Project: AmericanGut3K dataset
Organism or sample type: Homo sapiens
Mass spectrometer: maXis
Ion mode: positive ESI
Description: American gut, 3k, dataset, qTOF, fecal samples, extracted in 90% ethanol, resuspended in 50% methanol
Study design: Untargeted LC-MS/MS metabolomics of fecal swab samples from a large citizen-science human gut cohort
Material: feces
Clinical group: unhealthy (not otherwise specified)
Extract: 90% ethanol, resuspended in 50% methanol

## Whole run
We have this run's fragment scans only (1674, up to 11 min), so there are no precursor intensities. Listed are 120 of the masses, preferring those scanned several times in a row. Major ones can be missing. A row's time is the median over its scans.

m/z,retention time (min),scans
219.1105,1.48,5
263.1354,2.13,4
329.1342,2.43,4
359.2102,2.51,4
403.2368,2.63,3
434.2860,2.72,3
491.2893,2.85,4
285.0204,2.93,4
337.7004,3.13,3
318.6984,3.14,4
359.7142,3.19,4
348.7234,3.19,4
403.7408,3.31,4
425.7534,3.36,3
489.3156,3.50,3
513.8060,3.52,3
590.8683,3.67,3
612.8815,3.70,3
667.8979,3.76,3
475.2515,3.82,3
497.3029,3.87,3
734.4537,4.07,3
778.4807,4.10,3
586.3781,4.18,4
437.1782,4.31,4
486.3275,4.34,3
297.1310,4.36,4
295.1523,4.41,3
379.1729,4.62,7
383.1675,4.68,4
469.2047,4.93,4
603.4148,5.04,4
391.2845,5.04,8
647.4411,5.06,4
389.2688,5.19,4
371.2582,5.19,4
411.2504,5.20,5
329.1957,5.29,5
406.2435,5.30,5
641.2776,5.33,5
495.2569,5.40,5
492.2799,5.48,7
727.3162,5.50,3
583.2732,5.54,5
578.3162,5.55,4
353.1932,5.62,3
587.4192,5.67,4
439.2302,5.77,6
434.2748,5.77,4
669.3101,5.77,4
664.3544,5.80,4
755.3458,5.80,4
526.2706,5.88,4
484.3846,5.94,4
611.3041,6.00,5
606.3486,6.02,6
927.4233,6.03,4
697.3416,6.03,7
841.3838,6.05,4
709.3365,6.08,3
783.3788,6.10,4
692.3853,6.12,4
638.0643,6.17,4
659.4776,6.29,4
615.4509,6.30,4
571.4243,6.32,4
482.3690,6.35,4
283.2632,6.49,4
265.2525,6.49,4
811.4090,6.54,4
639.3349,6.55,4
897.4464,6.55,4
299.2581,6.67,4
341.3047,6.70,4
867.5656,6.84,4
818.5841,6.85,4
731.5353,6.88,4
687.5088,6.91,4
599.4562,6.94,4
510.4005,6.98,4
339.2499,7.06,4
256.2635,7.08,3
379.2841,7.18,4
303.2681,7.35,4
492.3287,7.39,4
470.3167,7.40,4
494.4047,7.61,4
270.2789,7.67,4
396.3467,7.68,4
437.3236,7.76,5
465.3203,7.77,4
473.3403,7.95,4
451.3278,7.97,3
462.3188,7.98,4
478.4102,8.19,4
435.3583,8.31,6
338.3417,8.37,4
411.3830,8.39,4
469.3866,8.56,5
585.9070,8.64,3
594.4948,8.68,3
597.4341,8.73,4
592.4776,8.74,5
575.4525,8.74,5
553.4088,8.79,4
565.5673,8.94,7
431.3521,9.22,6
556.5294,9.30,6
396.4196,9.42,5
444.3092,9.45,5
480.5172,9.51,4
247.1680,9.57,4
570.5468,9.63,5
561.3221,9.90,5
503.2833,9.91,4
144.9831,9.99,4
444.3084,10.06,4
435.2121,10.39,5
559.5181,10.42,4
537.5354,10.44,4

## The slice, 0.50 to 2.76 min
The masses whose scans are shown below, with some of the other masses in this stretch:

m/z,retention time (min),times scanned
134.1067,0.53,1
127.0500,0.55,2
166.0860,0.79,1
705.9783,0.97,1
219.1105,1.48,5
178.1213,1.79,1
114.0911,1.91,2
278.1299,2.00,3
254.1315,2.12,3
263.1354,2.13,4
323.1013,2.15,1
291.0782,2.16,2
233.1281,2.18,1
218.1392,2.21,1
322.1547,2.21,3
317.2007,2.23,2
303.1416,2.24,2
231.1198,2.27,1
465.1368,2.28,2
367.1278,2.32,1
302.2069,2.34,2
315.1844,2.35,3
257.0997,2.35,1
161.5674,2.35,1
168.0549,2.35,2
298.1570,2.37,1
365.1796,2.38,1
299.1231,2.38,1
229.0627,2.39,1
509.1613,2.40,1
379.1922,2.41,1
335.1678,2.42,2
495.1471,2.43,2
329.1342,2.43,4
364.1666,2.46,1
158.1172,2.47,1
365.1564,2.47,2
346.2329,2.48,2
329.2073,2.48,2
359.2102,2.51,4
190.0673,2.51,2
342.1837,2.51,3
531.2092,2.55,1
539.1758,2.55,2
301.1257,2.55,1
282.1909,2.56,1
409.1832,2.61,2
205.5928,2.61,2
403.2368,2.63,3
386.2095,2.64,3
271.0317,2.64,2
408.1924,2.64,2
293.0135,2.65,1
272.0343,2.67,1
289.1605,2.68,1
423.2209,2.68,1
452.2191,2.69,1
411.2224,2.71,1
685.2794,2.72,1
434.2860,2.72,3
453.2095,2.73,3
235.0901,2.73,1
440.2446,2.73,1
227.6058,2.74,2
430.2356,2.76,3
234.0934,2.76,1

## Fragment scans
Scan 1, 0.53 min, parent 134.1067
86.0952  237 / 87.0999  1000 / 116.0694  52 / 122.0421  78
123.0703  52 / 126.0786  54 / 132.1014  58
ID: Unknown.

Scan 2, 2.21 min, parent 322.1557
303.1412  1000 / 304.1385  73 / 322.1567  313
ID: Best ion formula, uncertain: C19H20N3O2+. This scan alone may not settle the call.

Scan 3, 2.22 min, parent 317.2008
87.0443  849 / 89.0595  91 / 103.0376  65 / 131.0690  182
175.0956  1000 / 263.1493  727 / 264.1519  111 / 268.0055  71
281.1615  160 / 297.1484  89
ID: Fragments with one fitting formula: 89.0595 C4H9O2+, 87.0443 C4H7O2+.

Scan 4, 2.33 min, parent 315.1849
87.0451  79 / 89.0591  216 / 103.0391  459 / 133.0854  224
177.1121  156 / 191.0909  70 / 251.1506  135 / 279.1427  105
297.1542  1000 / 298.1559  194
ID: Likely magnesium adduct ion: MgC15H31O3S+. (p = 0.50)

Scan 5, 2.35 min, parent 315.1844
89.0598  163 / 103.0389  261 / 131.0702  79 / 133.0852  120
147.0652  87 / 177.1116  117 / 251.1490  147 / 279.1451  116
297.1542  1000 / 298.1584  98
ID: Likely magnesium adduct ion: MgC15H31O3S+. (p = 0.50)

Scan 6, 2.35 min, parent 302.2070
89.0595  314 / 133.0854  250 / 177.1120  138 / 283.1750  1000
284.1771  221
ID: Likely magnesium adduct ion: MgC16H31O2Na+. (p = 0.53)

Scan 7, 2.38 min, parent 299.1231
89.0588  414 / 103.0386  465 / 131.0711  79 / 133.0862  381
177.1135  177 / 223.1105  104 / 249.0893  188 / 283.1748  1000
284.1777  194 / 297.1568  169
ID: Fragments with one fitting formula: 133.0862 C6H13O3+, 103.0386 C4H7O3+, 89.0588 C4H9O2+. Possible markers: 133.0862 (polyethylene glycol unit), 89.0588 (polyethylene glycol unit).

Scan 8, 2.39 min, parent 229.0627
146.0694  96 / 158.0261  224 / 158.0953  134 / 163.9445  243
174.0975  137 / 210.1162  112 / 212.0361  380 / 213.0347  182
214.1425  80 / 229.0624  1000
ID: Best ion formula, uncertain: C9H13N2O3S+. This spectrum alone may not be enough to confirm it.

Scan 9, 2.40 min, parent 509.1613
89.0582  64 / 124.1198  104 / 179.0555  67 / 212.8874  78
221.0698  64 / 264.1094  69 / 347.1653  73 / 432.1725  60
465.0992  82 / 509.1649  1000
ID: Best ion formula, uncertain: C22H30NaO12+. This scan alone may not settle the call.

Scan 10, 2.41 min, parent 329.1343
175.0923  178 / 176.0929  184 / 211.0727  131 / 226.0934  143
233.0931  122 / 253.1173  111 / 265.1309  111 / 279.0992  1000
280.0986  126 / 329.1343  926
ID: Composition C14H21N2O7+; not identified further. This scan alone may not settle the call.

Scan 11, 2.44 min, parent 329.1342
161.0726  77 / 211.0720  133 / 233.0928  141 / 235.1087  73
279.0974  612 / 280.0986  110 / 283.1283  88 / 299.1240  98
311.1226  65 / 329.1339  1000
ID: Likely formula C14H20N2O7 ([M+H]+, ion C14H21N2O7+). (p = 0.94).
Peaks: 211.0720: C9H11N2O4+; 233.0928: C12H13N2O3+; 235.1087: C12H15N2O3+ (loss of C2H6O4); 279.0974: C13H15N2O5+; 283.1283: C13H19N2O5+ (loss of CH2O2); 299.1240: C13H19N2O6+ (loss of CH2O); 311.1226: C14H19N2O6+ (loss of H2O); 329.1339: C14H21N2O7+ (precursor)
Ranked candidates for C14H20N2O7 [M+H]+: 0.21 CC=C(NC1=C(OC)C(=NCC(=O)O)CC(O)(CO)C1)C(=O)O; 0.07 COC1=C(NC(C(=O)O)C(C)O)C=C(CO)CC1=NCC(=O)O (in silico); 0.72 other

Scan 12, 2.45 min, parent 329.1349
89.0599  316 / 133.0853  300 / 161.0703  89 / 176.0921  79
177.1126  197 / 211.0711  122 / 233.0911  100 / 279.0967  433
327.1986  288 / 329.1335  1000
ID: Likely formula C14H20N2O7 ([M+H]+, ion C14H21N2O7+). This scan alone may not settle the call. (p = 0.89).
Peaks: 89.0599: C4H9O2+; 133.0853: C6H13O3+; 161.0703: C9H9N2O+; 176.0921: C7H14NO4+; 211.0711: C9H11N2O4+; 233.0911: C12H13N2O3+; 279.0967: C13H15N2O5+; 329.1335: C14H21N2O7+ (precursor)
Ranked candidates for C14H20N2O7 [M+H]+: 0.17 CC=C(NC1=C(OC)C(=NCC(=O)O)CC(O)(CO)C1)C(=O)O; 0.06 COC1=C(NC(C(=O)O)C(C)O)C=C(CO)CC1=NCC(=O)O (in silico); 0.77 other

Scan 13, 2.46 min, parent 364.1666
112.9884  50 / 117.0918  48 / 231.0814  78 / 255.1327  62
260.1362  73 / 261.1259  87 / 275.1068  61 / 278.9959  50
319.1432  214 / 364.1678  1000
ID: Best ion formula, uncertain: C21H22N3O3+. This scan alone may not settle the call.

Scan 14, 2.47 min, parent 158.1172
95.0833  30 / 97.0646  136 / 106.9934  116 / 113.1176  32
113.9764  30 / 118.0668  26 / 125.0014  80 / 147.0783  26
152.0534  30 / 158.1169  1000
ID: Composition C8H16NO2+; not identified further. This scan alone may not settle the call.

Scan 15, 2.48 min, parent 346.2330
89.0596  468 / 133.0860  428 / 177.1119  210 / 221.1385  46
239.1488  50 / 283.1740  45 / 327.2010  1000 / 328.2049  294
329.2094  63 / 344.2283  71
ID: Fragments with one fitting formula: 133.0860 C6H13O3+, 89.0596 C4H9O2+. Possible markers: 133.0860 (polyethylene glycol unit), 89.0596 (polyethylene glycol unit).

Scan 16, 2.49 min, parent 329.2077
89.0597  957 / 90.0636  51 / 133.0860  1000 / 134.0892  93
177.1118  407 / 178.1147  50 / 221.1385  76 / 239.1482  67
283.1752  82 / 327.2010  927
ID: Fragments with one fitting formula: 133.0860 C6H13O3+, 89.0597 C4H9O2+. Possible markers: 133.0860 (polyethylene glycol unit), 89.0597 (polyethylene glycol unit).

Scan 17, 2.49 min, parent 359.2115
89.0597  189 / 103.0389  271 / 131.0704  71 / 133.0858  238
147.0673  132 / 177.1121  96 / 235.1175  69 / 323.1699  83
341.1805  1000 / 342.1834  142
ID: Likely magnesium adduct ion: MgC17H35O4S+. (p = 0.81)

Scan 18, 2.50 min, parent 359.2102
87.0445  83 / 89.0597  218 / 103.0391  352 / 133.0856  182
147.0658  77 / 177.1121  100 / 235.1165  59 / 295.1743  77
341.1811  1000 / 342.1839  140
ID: Likely magnesium adduct ion: MgC17H35O4S+. (p = 0.81)

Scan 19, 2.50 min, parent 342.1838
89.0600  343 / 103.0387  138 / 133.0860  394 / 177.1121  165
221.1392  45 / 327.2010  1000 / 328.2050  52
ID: Likely magnesium adduct ion: MgC18H28N3S+. (p = 0.64)

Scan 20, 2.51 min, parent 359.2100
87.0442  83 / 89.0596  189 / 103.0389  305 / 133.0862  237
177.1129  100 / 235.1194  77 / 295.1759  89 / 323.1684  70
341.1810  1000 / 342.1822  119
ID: Likely magnesium adduct ion: MgC17H35O4S+. (p = 0.81)

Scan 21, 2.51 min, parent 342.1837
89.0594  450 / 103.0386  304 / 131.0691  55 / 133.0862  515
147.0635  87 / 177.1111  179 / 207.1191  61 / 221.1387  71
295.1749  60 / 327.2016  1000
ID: Likely magnesium adduct ion: MgC18H28N3S+. (p = 0.64)

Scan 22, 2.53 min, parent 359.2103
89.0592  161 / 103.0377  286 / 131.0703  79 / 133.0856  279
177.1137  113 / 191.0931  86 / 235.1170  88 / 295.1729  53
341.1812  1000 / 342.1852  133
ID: Likely magnesium adduct ion: MgC17H35O4S+. (p = 0.81)

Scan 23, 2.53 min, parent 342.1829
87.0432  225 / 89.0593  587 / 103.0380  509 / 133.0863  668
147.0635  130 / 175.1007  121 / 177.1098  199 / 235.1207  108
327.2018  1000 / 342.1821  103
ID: Likely magnesium adduct ion: MgC18H28N3S+. (p = 0.64)

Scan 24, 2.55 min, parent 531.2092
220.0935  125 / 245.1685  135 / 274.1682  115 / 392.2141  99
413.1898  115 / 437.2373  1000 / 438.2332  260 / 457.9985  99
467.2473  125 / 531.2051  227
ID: Not annotated.

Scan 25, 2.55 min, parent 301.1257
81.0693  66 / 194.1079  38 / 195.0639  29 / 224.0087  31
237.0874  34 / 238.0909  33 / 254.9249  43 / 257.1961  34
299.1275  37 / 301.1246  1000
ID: Best ion formula, uncertain: C12H22NaO7+. This ion alone may not settle the call.

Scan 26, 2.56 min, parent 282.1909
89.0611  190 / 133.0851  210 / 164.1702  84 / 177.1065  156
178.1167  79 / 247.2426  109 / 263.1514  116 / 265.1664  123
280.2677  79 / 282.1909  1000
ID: Best ion formula, uncertain: C12H28NO6+.

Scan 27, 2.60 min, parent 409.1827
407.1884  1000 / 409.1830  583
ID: Best ion formula, uncertain: C16H34KO9+. This ion alone may not settle the call. Some main peaks are unassigned, so the spectrum may be mixed.

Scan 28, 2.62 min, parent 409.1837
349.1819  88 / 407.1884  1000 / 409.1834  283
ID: Best ion formula, uncertain: C16H34KO9+. This ion alone may not settle the call. Some main peaks are unassigned, so the spectrum may be mixed.

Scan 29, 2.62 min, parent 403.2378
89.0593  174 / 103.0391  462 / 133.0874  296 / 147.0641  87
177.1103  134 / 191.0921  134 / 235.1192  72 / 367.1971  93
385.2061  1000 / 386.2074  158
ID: Likely magnesium adduct ion: MgC14H36N4O6Na+. (p = 0.73)

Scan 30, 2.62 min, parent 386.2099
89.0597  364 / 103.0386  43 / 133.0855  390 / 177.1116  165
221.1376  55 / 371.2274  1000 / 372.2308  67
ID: Likely magnesium adduct ion: MgC13H34N2O9+. This scan alone may not settle the call. (p = 0.73)

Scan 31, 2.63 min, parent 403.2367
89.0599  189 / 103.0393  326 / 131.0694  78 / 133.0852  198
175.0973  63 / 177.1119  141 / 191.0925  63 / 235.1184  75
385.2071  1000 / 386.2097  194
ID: Likely magnesium adduct ion: MgC14H36N4O6Na+. (p = 0.73)

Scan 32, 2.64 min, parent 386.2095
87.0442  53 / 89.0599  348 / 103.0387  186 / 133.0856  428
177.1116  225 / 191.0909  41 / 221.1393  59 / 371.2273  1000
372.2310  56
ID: Likely magnesium adduct ion: MgC13H34N2O9+. (p = 0.74)

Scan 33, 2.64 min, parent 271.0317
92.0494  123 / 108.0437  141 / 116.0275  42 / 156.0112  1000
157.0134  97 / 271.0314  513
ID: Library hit: sulfamethizole; C9H10N4O2S2; [M+H]+; Cc1nnc(NS(=O)(=O)c2ccc(N)cc2)s1.
Peaks: 92.0494: C6H6N+ (piece *c1ccc(N)cc1); 108.0437: C6H6NO+; 116.0275: C3H6N3S+; 156.0112: C6H6NO2S+ (piece *S(=O)(=O)c1ccc(N)cc1); 271.0314: C9H11N4O2S2+ (precursor)

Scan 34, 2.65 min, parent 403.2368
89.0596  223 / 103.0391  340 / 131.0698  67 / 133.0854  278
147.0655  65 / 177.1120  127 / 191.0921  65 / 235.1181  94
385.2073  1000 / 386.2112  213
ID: Likely magnesium adduct ion: MgC14H36N4O6Na+. (p = 0.73)

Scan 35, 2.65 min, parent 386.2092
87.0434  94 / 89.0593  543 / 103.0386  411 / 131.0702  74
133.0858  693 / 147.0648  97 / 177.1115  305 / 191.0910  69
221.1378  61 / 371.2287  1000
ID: Likely magnesium adduct ion: MgC13H34N2O9+. (p = 0.74)

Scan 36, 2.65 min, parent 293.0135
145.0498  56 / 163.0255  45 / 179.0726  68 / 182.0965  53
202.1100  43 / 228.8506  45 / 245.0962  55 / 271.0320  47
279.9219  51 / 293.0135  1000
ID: Comes out with scan 33, and together they fit one molecule, C9H10N4O2S2, as [M+H]+ there and [M+Na]+ here. That would make the ion C9H10N4NaO2S2+.

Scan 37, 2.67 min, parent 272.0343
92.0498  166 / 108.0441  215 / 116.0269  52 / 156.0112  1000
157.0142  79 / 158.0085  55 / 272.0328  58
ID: Likely sulfamethizole, Cc1nnc(NS(=O)(=O)c2ccc(N)cc2)s1 (C9H10N4O2S2, [M+H]+). What was isolated is the M+1 isotope of that ion. (p = 0.71)

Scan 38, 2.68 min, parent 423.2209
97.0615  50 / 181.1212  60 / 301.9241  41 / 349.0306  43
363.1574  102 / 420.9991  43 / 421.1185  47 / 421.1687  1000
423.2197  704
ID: Best ion formula, uncertain: C26H32ClN2O+. This scan alone may not settle the call.

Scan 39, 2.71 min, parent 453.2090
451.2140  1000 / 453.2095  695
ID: Best ion formula, uncertain: C24H31F2O6+. This scan alone may not settle the call. Some main peaks are unassigned, so the spectrum may be mixed.

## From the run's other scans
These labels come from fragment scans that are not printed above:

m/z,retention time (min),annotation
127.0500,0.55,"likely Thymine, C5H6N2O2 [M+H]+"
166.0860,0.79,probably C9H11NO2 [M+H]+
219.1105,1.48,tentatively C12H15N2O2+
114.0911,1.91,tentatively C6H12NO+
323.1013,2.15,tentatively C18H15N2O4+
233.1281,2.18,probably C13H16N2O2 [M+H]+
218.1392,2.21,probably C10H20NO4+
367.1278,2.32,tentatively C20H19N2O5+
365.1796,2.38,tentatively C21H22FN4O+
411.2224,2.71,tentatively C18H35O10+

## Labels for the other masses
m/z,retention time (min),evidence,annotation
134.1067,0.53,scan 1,unlabelled
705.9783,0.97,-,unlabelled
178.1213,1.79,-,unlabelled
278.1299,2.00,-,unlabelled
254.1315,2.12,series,"likely a PEG-type polymer or detergent, one of a series 44.026 Da apart in neutral mass"
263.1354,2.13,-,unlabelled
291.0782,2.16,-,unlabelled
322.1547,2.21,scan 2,tentatively C19H20N3O2+
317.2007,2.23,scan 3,unlabelled
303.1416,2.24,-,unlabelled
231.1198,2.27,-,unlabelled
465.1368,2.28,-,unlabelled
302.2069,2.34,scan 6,probably a magnesium adduct ion
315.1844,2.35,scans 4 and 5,probably a magnesium adduct ion
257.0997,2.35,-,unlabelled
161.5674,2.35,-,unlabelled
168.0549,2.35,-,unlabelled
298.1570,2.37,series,"likely a PEG-type polymer or detergent, one of a series 44.026 Da apart in neutral mass"
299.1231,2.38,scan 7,unlabelled
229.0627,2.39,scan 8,tentatively C9H13N2O3S+
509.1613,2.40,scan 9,tentatively C22H30NaO12+
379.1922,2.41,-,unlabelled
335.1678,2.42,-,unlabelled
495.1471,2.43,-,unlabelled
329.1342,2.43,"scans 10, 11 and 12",probably C14H20N2O7 [M+H]+
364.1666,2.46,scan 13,tentatively C21H22N3O3+
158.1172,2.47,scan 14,probably C8H16NO2+
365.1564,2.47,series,"likely a PEG-type polymer or detergent, one of a series 44.026 Da apart in neutral mass"
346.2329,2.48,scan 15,unlabelled
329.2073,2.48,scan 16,unlabelled
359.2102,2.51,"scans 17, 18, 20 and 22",probably a magnesium adduct ion
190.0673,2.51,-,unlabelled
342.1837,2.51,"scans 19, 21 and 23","probably a magnesium adduct ion, in a PEG-type series, so probably a contaminant"
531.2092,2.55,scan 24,unlabelled
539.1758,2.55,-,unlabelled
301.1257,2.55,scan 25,tentatively C12H22NaO7+
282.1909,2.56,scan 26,tentatively C12H28NO6+
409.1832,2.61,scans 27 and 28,"tentatively C16H34KO9+ (the spectrum may be mixed), in a PEG-type series, so probably a contaminant"
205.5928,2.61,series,"likely a PEG-type polymer or detergent, one of a series 44.026 Da apart in neutral mass"
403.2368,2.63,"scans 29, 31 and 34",probably a magnesium adduct ion
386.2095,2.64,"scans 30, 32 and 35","probably a magnesium adduct ion, in a PEG-type series, so probably a contaminant"
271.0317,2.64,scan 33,"putatively sulfamethizole, C9H10N4O2S2 [M+H]+, often an added standard"
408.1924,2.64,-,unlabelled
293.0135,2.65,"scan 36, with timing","probably [M+Na]+ of the molecule that gives 271.0317 (putatively sulfamethizole), often an added standard"
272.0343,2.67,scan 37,perhaps an isotope peak of C9H11N4O2S2+
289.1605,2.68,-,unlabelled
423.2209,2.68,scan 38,tentatively C26H32ClN2O+
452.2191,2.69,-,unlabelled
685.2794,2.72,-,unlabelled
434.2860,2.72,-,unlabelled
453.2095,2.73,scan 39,"tentatively C24H31F2O6+ (the spectrum may be mixed), in a PEG-type series, so probably a contaminant"
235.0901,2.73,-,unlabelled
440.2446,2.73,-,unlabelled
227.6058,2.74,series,"likely a PEG-type polymer or detergent, one of a series 44.026 Da apart in neutral mass"
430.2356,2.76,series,"likely a PEG-type polymer or detergent, one of a series 44.026 Da apart in neutral mass"
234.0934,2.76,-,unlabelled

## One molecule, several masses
- At 2.64 min, 2 masses probably come from one molecule, putatively sulfamethizole (C9H10N4O2S2), often an added standard: 271.0317 [M+H]+ and 293.0135 [M+Na]+.